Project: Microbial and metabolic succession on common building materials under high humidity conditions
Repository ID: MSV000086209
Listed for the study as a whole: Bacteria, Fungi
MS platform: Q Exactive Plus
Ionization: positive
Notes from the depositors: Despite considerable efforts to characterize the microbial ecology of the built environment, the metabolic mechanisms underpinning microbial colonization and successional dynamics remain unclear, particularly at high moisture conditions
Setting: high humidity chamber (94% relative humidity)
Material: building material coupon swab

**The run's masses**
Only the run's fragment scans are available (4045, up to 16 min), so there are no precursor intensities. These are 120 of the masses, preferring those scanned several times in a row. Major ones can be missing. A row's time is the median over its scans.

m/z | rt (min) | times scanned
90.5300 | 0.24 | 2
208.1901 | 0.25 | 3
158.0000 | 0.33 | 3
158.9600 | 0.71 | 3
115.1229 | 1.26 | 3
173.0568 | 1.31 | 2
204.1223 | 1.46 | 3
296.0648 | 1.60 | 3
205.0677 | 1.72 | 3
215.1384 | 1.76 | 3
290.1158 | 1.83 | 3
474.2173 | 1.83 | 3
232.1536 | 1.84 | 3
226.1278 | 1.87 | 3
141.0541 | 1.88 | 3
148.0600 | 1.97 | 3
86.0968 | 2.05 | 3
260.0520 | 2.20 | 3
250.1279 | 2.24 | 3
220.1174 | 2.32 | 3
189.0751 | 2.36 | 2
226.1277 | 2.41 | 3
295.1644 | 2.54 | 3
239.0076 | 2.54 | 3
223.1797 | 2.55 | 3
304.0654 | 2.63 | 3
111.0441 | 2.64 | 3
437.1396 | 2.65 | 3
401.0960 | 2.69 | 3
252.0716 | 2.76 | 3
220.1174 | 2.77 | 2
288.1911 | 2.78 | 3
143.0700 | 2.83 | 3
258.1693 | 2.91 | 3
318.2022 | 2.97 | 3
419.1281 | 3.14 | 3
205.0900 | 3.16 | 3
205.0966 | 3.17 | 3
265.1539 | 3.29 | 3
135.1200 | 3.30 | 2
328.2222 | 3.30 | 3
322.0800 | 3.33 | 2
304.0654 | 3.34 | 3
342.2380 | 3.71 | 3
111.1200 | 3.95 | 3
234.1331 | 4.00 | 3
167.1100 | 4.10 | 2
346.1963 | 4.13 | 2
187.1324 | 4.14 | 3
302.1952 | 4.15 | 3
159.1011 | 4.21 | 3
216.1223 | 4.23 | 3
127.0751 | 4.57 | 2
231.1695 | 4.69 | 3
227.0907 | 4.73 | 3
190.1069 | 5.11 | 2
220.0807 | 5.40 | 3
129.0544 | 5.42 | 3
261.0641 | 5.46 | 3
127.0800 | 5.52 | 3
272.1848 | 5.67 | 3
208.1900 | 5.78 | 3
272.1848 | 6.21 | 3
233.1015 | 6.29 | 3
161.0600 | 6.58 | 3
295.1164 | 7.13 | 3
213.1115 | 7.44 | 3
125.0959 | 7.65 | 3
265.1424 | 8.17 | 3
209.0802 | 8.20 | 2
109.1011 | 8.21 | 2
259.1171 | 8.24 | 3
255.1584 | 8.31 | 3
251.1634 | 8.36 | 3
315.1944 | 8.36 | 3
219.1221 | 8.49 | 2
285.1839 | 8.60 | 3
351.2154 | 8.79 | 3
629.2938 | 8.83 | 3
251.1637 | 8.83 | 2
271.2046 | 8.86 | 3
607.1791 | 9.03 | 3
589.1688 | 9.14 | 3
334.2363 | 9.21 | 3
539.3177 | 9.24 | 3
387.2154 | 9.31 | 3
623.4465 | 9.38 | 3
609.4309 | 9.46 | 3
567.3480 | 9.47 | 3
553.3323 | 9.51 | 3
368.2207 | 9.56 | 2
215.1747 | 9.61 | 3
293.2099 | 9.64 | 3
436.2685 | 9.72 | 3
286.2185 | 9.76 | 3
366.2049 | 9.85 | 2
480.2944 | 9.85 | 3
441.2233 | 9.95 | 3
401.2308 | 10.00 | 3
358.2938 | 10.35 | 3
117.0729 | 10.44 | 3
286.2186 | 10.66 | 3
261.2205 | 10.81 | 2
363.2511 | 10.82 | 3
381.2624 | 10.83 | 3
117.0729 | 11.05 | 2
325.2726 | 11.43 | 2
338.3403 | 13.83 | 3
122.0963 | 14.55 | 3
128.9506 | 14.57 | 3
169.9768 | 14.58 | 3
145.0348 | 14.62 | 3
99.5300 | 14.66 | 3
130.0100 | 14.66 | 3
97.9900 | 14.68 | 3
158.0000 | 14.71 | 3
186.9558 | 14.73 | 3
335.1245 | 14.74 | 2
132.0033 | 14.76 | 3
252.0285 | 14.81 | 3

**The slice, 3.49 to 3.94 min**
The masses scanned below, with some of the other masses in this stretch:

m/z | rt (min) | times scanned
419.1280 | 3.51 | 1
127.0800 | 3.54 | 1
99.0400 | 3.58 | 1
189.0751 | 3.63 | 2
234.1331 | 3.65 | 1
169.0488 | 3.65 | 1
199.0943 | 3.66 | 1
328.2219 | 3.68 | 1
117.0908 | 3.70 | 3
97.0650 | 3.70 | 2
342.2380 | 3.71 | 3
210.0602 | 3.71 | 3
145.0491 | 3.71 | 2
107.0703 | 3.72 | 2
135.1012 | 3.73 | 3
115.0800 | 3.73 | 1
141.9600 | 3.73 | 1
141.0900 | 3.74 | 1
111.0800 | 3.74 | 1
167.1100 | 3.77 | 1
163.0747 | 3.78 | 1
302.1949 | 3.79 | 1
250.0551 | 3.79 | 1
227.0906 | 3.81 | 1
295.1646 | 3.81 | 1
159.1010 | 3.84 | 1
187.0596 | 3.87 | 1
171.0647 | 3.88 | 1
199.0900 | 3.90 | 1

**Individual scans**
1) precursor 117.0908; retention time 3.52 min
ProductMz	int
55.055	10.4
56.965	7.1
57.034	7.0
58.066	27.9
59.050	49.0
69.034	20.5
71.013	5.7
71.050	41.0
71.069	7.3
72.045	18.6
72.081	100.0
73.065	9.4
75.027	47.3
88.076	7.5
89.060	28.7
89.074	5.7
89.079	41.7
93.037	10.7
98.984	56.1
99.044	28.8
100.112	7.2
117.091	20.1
Best ion formula, uncertain: C6H13O2+. Some main peaks are unassigned, so the spectrum may be mixed.

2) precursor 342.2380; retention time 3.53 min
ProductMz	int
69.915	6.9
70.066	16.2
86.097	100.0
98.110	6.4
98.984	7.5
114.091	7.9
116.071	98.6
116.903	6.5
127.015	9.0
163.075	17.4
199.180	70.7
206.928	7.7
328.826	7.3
Tentatively Ile-Ile-Pro, CCC(C)C(N)C(=O)NC(C(=O)N1CCCC1C(=O)O)C(C)CC or a related isomer (C17H31N3O4, [M+H]+). Class: Carboxylic acids and derivatives.
Fragment ions:
  70.066: C4H8N+
  86.097: C5H12N+
  114.091: C6H12NO+
  116.071: C5H10NO2+
  127.015: C4H3N2O3+
  163.075: C10H11O2+
  199.180: C11H23N2O+ (C6H9NO3 lost)
Chance of each structure for C17H31N3O4 [M+H]+:
  Ile-Ile-Pro, CCC(C)C(N)C(=O)NC(C(=O)N1CCCC1C(=O)O)C(C)CC (0.25)
  Ile-Leu-Pro, CCC(C)C(N)C(=O)NC(CC(C)C)C(=O)N1CCCC1C(=O)O (0.08)
  Leu-Ile-Pro, CCC(C)C(NC(=O)C(N)CC(C)C)C(=O)N1CCCC1C(=O)O (0.05)
  Leu-Leu-Pro, CC(C)CC(N)C(=O)NC(CC(C)C)C(=O)N1CCCC1C(=O)O (0.05)
  something else (0.57)

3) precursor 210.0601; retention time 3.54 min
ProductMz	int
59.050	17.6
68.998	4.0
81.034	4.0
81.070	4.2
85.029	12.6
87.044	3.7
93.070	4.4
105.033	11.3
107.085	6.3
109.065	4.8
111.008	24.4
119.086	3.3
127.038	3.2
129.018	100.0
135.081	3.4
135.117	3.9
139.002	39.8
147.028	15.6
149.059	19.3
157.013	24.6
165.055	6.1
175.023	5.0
Likely Citric acid, O=C(O)CC(O)(CC(=O)O)C(=O)O (C6H8O7, [M+NH4]+).
Fragment ions:
  59.050: C3H7O+ (C3H5NO6 lost)
  85.029: C4H5O2+ (C2H7NO5 lost)
  111.008: C5H3O3+
  129.018: C5H5O4+
  147.028: C5H7O5+ (CH5NO2 lost)
  157.013: C6H5O5+ (2 H2O + NH3 lost)
  175.023: C6H7O6+ (H2O + NH3 lost)
Chance of each structure for C6H8O7 [M+NH4]+:
  Citric acid, O=C(O)CC(O)(CC(=O)O)C(=O)O (0.83)
  something else (0.17)

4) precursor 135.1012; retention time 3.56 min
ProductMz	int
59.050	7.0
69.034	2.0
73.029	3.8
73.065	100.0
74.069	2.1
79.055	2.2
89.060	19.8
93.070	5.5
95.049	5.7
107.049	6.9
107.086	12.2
The ion is C6H15O3+. Class: Organooxygen compounds.
Fragment ions:
  59.050: C3H7O+ (C3H8O2 lost)
  73.065: C4H9O+ (C2H6O2 lost)
  89.060: C4H9O2+ (C2H6O lost)

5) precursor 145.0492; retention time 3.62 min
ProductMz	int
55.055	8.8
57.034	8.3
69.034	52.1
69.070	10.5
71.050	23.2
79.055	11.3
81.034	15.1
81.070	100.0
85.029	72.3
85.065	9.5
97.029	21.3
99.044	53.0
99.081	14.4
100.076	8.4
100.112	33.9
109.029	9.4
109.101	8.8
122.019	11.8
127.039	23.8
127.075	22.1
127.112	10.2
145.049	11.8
The ion is C6H9O4+.
Fragment ions:
  55.055: C4H7+ (C2H2O4 lost)
  57.034: C3H5O+ (C3H4O3 lost)
  69.034: C4H5O+ (C2H4O3 lost)
  71.050: C4H7O+ (C2H2O3 lost)
  81.034: C5H5O+ (CH2O2 + H2O lost)
  85.029: C4H5O2+ (C2H4O2 lost)
  97.029: C5H5O2+ (CH4O2 lost)
  99.044: C5H7O2+ (CH2O2 lost)
  109.029: C6H5O2+ (2 H2O lost)
  127.039: C6H7O3+ (H2O lost)
  145.049: C6H9O4+ (precursor)

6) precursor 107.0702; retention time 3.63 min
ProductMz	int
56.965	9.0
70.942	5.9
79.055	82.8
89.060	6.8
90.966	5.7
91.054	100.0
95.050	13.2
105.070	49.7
The ion is C4H11O3+. This scan alone may not settle the call. Some main peaks are unassigned, so the spectrum may be mixed.

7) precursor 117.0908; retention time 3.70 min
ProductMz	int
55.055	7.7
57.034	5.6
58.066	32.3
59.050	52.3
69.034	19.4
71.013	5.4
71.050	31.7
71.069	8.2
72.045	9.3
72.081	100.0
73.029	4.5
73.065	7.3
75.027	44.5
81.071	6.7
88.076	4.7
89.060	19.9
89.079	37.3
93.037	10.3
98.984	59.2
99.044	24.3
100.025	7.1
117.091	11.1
Best ion formula, uncertain: C6H13O2+. Some main peaks are unassigned, so the spectrum may be mixed.

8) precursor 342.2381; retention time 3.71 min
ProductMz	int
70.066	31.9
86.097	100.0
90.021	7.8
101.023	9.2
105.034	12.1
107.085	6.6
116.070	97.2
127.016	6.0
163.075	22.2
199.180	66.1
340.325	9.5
Tentatively Ile-Ile-Pro, CCC(C)C(N)C(=O)NC(C(=O)N1CCCC1C(=O)O)C(C)CC or a related isomer (C17H31N3O4, [M+H]+). Class: Carboxylic acids and derivatives.
Fragment ions:
  70.066: C4H8N+
  86.097: C5H12N+
  101.023: C4H5O3+
  105.034: C7H5O+
  107.085: C8H11+
  116.070: C5H10NO2+
  163.075: C10H11O2+
  199.180: C11H23N2O+ (C6H9NO3 lost)
Chance of each structure for C17H31N3O4 [M+H]+:
  Ile-Ile-Pro, CCC(C)C(N)C(=O)NC(C(=O)N1CCCC1C(=O)O)C(C)CC (0.25)
  Ile-Leu-Pro, CCC(C)C(N)C(=O)NC(CC(C)C)C(=O)N1CCCC1C(=O)O (0.08)
  Leu-Ile-Pro, CCC(C)C(NC(=O)C(N)CC(C)C)C(=O)N1CCCC1C(=O)O (0.05)
  Leu-Leu-Pro, CC(C)CC(N)C(=O)NC(CC(C)C)C(=O)N1CCCC1C(=O)O (0.05)
  something else (0.57)

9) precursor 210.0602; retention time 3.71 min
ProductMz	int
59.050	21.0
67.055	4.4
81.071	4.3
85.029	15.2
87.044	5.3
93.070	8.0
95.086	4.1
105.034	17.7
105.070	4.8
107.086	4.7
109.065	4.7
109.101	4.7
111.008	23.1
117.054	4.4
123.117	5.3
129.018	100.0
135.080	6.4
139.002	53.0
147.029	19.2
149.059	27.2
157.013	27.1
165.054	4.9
Likely Citric acid, O=C(O)CC(O)(CC(=O)O)C(=O)O (C6H8O7, [M+NH4]+). Class: Carboxylic acids and derivatives.
Fragment ions:
  59.050: C3H7O+ (C3H5NO6 lost)
  67.055: C5H7+ (CH5NO7 lost)
  85.029: C4H5O2+ (C2H7NO5 lost)
  87.044: C4H7O2+ (C2H5NO5 lost)
  111.008: C5H3O3+
  117.054: C5H9O3+ (CH3NO4 lost)
  129.018: C5H5O4+
  147.029: C5H7O5+ (CH5NO2 lost)
  157.013: C6H5O5+ (2 H2O + NH3 lost)
Chance of each structure for C6H8O7 [M+NH4]+:
  Citric acid, O=C(O)CC(O)(CC(=O)O)C(=O)O (0.82)
  something else (0.18)

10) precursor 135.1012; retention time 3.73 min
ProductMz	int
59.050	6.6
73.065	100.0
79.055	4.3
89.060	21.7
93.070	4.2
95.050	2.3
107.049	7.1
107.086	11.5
The ion is C6H15O3+. Class: Organooxygen compounds.
Fragment ions:
  59.050: C3H7O+ (C3H8O2 lost)
  73.065: C4H9O+ (C2H6O2 lost)
  89.060: C4H9O2+ (C2H6O lost)

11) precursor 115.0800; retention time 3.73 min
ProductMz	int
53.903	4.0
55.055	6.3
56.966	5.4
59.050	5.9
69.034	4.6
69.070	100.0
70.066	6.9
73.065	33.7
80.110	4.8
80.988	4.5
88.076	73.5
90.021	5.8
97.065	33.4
No annotation.

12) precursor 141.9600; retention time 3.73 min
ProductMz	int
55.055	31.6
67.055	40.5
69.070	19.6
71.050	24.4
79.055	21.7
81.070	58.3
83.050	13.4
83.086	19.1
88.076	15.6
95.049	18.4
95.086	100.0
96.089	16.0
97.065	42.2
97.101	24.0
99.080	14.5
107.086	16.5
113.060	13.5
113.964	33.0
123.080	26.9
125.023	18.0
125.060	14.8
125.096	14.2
No annotation.

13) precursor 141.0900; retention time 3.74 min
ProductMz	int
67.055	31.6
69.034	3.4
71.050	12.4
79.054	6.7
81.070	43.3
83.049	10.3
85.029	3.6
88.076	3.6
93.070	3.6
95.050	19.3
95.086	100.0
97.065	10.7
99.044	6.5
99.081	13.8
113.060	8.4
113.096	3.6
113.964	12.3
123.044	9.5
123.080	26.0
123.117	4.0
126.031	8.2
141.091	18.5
The ion is C8H13O2+.
Fragment ions:
  67.055: C5H7+ (C3H6O2 lost)
  71.050: C4H7O+ (C4H6O lost)
  79.054: C6H7+ (C2H6O2 lost)
  81.070: C6H9+ (C2H4O2 lost)
  83.049: C5H7O+ (C3H6O lost)
  95.050: C6H7O+ (C2H6O lost)
  95.086: C7H11+ (CH2O2 lost)
  97.065: C6H9O+ (C2H4O lost)
  99.044: C5H7O2+ (C3H6 lost)
  99.081: C6H11O+ (C2H2O lost)
  113.060: C6H9O2+ (C2H4 lost)
  123.080: C8H11O+ (H2O lost)
  141.091: C8H13O2+ (precursor)

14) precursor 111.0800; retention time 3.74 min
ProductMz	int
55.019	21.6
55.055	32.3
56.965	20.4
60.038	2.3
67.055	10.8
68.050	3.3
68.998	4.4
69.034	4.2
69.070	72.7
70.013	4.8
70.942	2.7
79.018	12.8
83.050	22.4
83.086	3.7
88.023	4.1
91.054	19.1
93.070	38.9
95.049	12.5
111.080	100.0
The ion is C7H11O+.
Fragment ions:
  55.019: C3H3O+ (C4H8 lost)
  55.055: C4H7+ (C3H4O lost)
  67.055: C5H7+ (C2H4O lost)
  69.034: C4H5O+ (C3H6 lost)
  69.070: C5H9+ (C2H2O lost)
  83.050: C5H7O+ (C2H4 lost)
  83.086: C6H11+ (CO lost)
  93.070: C7H9+ (H2O lost)
  95.049: C6H7O+ (CH4 lost)
  111.080: C7H11O+ (precursor)

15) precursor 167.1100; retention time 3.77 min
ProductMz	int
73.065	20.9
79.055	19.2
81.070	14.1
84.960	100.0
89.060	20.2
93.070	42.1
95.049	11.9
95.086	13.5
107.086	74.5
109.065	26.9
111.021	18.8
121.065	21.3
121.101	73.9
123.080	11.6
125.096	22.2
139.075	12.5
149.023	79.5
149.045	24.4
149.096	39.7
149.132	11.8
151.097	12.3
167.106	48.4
Unassigned.

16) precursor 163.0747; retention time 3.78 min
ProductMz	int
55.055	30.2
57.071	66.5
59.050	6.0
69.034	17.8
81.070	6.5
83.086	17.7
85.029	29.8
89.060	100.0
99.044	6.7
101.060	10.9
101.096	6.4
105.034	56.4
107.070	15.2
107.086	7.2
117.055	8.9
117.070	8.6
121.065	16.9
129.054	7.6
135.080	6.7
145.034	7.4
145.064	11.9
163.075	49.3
The ion is C10H11O2+. Possibly formed in the source.

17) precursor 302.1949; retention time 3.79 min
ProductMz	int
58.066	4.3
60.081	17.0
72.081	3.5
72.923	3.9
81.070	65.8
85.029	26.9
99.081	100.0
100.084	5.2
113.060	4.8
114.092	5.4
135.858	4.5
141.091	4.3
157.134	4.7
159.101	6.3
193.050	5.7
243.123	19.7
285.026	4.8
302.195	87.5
C15H28NO5+; most likely C15H27NO5 as [M+H]+. No structure assigned.
Fragment ions:
  58.066: C3H8N+
  60.081: C3H10N+
  81.070: C6H9+
  85.029: C4H5O2+
  99.081: C6H11O+
  113.060: C6H9O2+ (C9H19NO3 lost)
  114.092: C6H12NO+ (C9H16O4 lost)
  141.091: C8H13O2+ (C7H15NO3 lost)
  159.101: C8H15O3+ (C7H13NO2 lost)
  243.123: C12H19O5+ (C3H9N lost)
  302.195: C15H28NO5+ (precursor)
Chance of each structure for C15H27NO5 [M+H]+:
  CC1CCCC(CC(=O)OC(CC(=O)[O-])C[N+](C)(C)C)O1 (in silico) (0.12)
  CCC1CCC(CC(=O)OC(CC(=O)[O-])C[N+](C)(C)C)O1 (in silico) (0.03)
  something else (0.85)

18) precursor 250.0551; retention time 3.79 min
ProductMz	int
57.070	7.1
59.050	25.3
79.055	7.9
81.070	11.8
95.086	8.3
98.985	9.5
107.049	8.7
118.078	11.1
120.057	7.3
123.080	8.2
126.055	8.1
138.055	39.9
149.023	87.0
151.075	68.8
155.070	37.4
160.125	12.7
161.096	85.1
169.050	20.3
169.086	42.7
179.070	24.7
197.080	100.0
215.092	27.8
Small ions: 126.055 C6H8NO2+, 107.049 C7H7O+, 81.070 C6H9+, 79.055 C6H7+, 59.050 C3H7O+.

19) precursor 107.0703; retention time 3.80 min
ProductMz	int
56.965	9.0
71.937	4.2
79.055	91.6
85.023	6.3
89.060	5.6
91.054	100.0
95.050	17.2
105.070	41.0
The ion is C4H11O3+. This scan alone may not settle the call. Some main peaks are unassigned, so the spectrum may be mixed.

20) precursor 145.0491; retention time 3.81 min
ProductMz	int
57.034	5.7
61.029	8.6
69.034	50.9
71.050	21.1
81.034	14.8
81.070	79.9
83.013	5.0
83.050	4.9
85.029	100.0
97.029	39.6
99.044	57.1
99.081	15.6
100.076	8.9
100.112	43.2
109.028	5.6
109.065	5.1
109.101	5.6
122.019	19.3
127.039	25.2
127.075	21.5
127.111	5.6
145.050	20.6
The ion is C6H9O4+.
Fragment ions:
  57.034: C3H5O+ (C3H4O3 lost)
  61.029: C2H5O2+ (C4H4O2 lost)
  69.034: C4H5O+ (C2H4O3 lost)
  71.050: C4H7O+ (C2H2O3 lost)
  81.034: C5H5O+ (CH2O2 + H2O lost)
  83.013: C4H3O2+ (C2H6O2 lost)
  83.050: C5H7O+ (CH2O3 lost)
  85.029: C4H5O2+ (C2H4O2 lost)
  97.029: C5H5O2+ (CH4O2 lost)
  99.044: C5H7O2+ (CH2O2 lost)
  109.028: C6H5O2+ (2 H2O lost)
  127.039: C6H7O3+ (H2O lost)
  145.050: C6H9O4+ (precursor)

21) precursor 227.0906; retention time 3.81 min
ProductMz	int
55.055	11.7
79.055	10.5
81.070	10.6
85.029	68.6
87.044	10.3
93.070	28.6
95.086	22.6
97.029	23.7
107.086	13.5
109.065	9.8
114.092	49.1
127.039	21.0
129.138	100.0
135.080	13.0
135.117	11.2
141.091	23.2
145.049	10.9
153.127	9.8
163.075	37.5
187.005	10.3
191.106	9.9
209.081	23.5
Best ion formula, uncertain: C11H15O5+. Another ion of the same compound would help confirm this.
Fragment ions:
  55.055: C4H7+ (C7H8O5 lost)
  79.055: C6H7+ (C5H8O5 lost)
  81.070: C6H9+ (C5H6O5 lost)
  85.029: C4H5O2+ (C7H10O3 lost)
  87.044: C4H7O2+ (C7H8O3 lost)
  93.070: C7H9+ (C4H6O5 lost)
  95.086: C7H11+ (C4H4O5 lost)
  97.029: C5H5O2+ (C6H10O3 lost)
  107.086: C8H11+ (C3H4O5 lost)
  109.065: C7H9O+ (C4H6O4 lost)
  127.039: C6H7O3+ (C5H8O2 lost)
  135.080: C9H11O+ (C2H4O4 lost)
  141.091: C8H13O2+ (C3H2O3 lost)
  145.049: C6H9O4+ (C5H6O lost)
  163.075: C10H11O2+ (CH2O2 + H2O lost)
  209.081: C11H13O4+ (H2O lost)

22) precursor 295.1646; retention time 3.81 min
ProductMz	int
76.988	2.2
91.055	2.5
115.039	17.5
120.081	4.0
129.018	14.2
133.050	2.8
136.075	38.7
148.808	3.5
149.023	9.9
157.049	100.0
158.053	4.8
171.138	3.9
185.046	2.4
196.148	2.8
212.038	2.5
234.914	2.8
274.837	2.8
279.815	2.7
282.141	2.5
Best ion formula, uncertain: C15H23N2O4+.
Fragment ions:
  115.039: C5H7O3+ (C10H16N2O lost)
  120.081: C8H10N+ (C7H13NO4 lost)
  129.018: C5H5O4+ (C10H18N2 lost)
  136.075: C8H10NO+ (C7H13NO3 lost)
  149.023: C8H5O3+ (C7H18N2O lost)
  157.049: C7H9O4+ (C8H14N2 lost)
Chance of each structure for C15H22N2O4 [M+H]+:
  H-Tyr-Ile-OH, CCC(C)C(NC(=O)C(N)Cc1ccc(O)cc1)C(=O)O (0.10)
  H-Tyr-Leu-OH, CC(C)CC(NC(=O)C(N)Cc1ccc(O)cc1)C(=O)O (0.09)
  something else (0.81)

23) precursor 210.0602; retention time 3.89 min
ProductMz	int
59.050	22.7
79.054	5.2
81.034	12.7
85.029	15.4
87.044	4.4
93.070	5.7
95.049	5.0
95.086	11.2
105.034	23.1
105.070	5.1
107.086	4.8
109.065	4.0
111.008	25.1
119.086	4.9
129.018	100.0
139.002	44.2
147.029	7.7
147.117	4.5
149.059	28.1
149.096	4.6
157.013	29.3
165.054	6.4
Likely Citric acid, O=C(O)CC(O)(CC(=O)O)C(=O)O (C6H8O7, [M+NH4]+). Class: Carboxylic acids and derivatives.
Fragment ions:
  59.050: C3H7O+ (C3H5NO6 lost)
  81.034: C5H5O+
  85.029: C4H5O2+ (C2H7NO5 lost)
  87.044: C4H7O2+ (C2H5NO5 lost)
  111.008: C5H3O3+
  129.018: C5H5O4+
  147.029: C5H7O5+ (CH5NO2 lost)
  157.013: C6H5O5+ (2 H2O + NH3 lost)
Chance of each structure for C6H8O7 [M+NH4]+:
  Citric acid, O=C(O)CC(O)(CC(=O)O)C(=O)O (0.81)
  something else (0.19)

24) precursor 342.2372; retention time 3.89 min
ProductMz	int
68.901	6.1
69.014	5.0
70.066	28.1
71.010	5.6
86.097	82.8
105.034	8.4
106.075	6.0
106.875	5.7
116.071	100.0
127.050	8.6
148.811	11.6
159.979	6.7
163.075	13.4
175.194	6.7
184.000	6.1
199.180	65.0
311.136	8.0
Tentatively Ile-Ile-Pro, CCC(C)C(N)C(=O)NC(C(=O)N1CCCC1C(=O)O)C(C)CC or a related isomer (C17H31N3O4, [M+H]+). Class: Carboxylic acids and derivatives.
Fragment ions:
  70.066: C4H8N+
  86.097: C5H12N+
  105.034: C7H5O+
  116.071: C5H10NO2+
  127.050: C5H7N2O2+
  163.075: C10H11O2+
  199.180: C11H23N2O+ (C6H9NO3 lost)
Chance of each structure for C17H31N3O4 [M+H]+:
  Ile-Ile-Pro, CCC(C)C(N)C(=O)NC(C(=O)N1CCCC1C(=O)O)C(C)CC (0.24)
  Ile-Leu-Pro, CCC(C)C(N)C(=O)NC(CC(C)C)C(=O)N1CCCC1C(=O)O (0.08)
  Leu-Ile-Pro, CCC(C)C(NC(=O)C(N)CC(C)C)C(=O)N1CCCC1C(=O)O (0.05)
  Leu-Leu-Pro, CC(C)CC(N)C(=O)NC(CC(C)C)C(=O)N1CCCC1C(=O)O (0.05)
  something else (0.58)

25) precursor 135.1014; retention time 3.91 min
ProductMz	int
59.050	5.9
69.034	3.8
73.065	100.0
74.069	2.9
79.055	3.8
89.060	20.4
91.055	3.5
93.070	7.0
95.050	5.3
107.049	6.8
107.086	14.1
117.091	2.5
The ion is C6H15O3+. Class: Organooxygen compounds.
Fragment ions:
  59.050: C3H7O+ (C3H8O2 lost)
  73.065: C4H9O+ (C2H6O2 lost)
  89.060: C4H9O2+ (C2H6O lost)

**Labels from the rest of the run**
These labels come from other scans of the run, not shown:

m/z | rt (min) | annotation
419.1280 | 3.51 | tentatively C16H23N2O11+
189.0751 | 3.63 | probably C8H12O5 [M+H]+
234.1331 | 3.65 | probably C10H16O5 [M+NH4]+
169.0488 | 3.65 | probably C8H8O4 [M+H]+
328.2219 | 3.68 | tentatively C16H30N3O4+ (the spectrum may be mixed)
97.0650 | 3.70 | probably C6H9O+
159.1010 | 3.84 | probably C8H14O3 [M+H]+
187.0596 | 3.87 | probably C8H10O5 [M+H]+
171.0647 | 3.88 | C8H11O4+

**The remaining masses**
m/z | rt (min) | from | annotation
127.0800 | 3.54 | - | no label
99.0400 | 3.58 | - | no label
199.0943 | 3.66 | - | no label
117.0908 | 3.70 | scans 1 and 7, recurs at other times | tentatively C6H13O2+ (the spectrum may be mixed) (perhaps background, or a peak's tail)
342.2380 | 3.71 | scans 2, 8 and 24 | tentatively Ile-Ile-Pro or an isomer, C17H31N3O4 [M+H]+
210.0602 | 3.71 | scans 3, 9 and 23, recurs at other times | likely Citric acid, C6H8O7 [M+NH4]+ (perhaps background, or a peak's tail)
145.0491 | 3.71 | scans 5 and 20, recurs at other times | C6H9O4+ (perhaps background, or a peak's tail)
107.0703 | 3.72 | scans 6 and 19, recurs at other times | probably C4H11O3+ (the spectrum may be mixed) (perhaps background, or a peak's tail)
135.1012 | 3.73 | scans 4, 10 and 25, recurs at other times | C6H15O3+ (perhaps background, or a peak's tail)
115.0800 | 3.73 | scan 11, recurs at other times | no label (perhaps background, or a peak's tail)
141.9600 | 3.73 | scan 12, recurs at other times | no label (perhaps background, or a peak's tail)
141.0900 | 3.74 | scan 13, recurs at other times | C8H13O2+ (perhaps background, or a peak's tail)
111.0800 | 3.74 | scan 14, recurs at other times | C7H11O+ (perhaps background, or a peak's tail)
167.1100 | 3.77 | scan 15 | no label
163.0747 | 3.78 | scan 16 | probably C10H11O2+
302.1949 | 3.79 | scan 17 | probably C15H27NO5 [M+H]+
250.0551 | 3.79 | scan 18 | no label
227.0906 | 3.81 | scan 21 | tentatively C11H15O5+
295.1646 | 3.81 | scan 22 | tentatively C15H23N2O4+
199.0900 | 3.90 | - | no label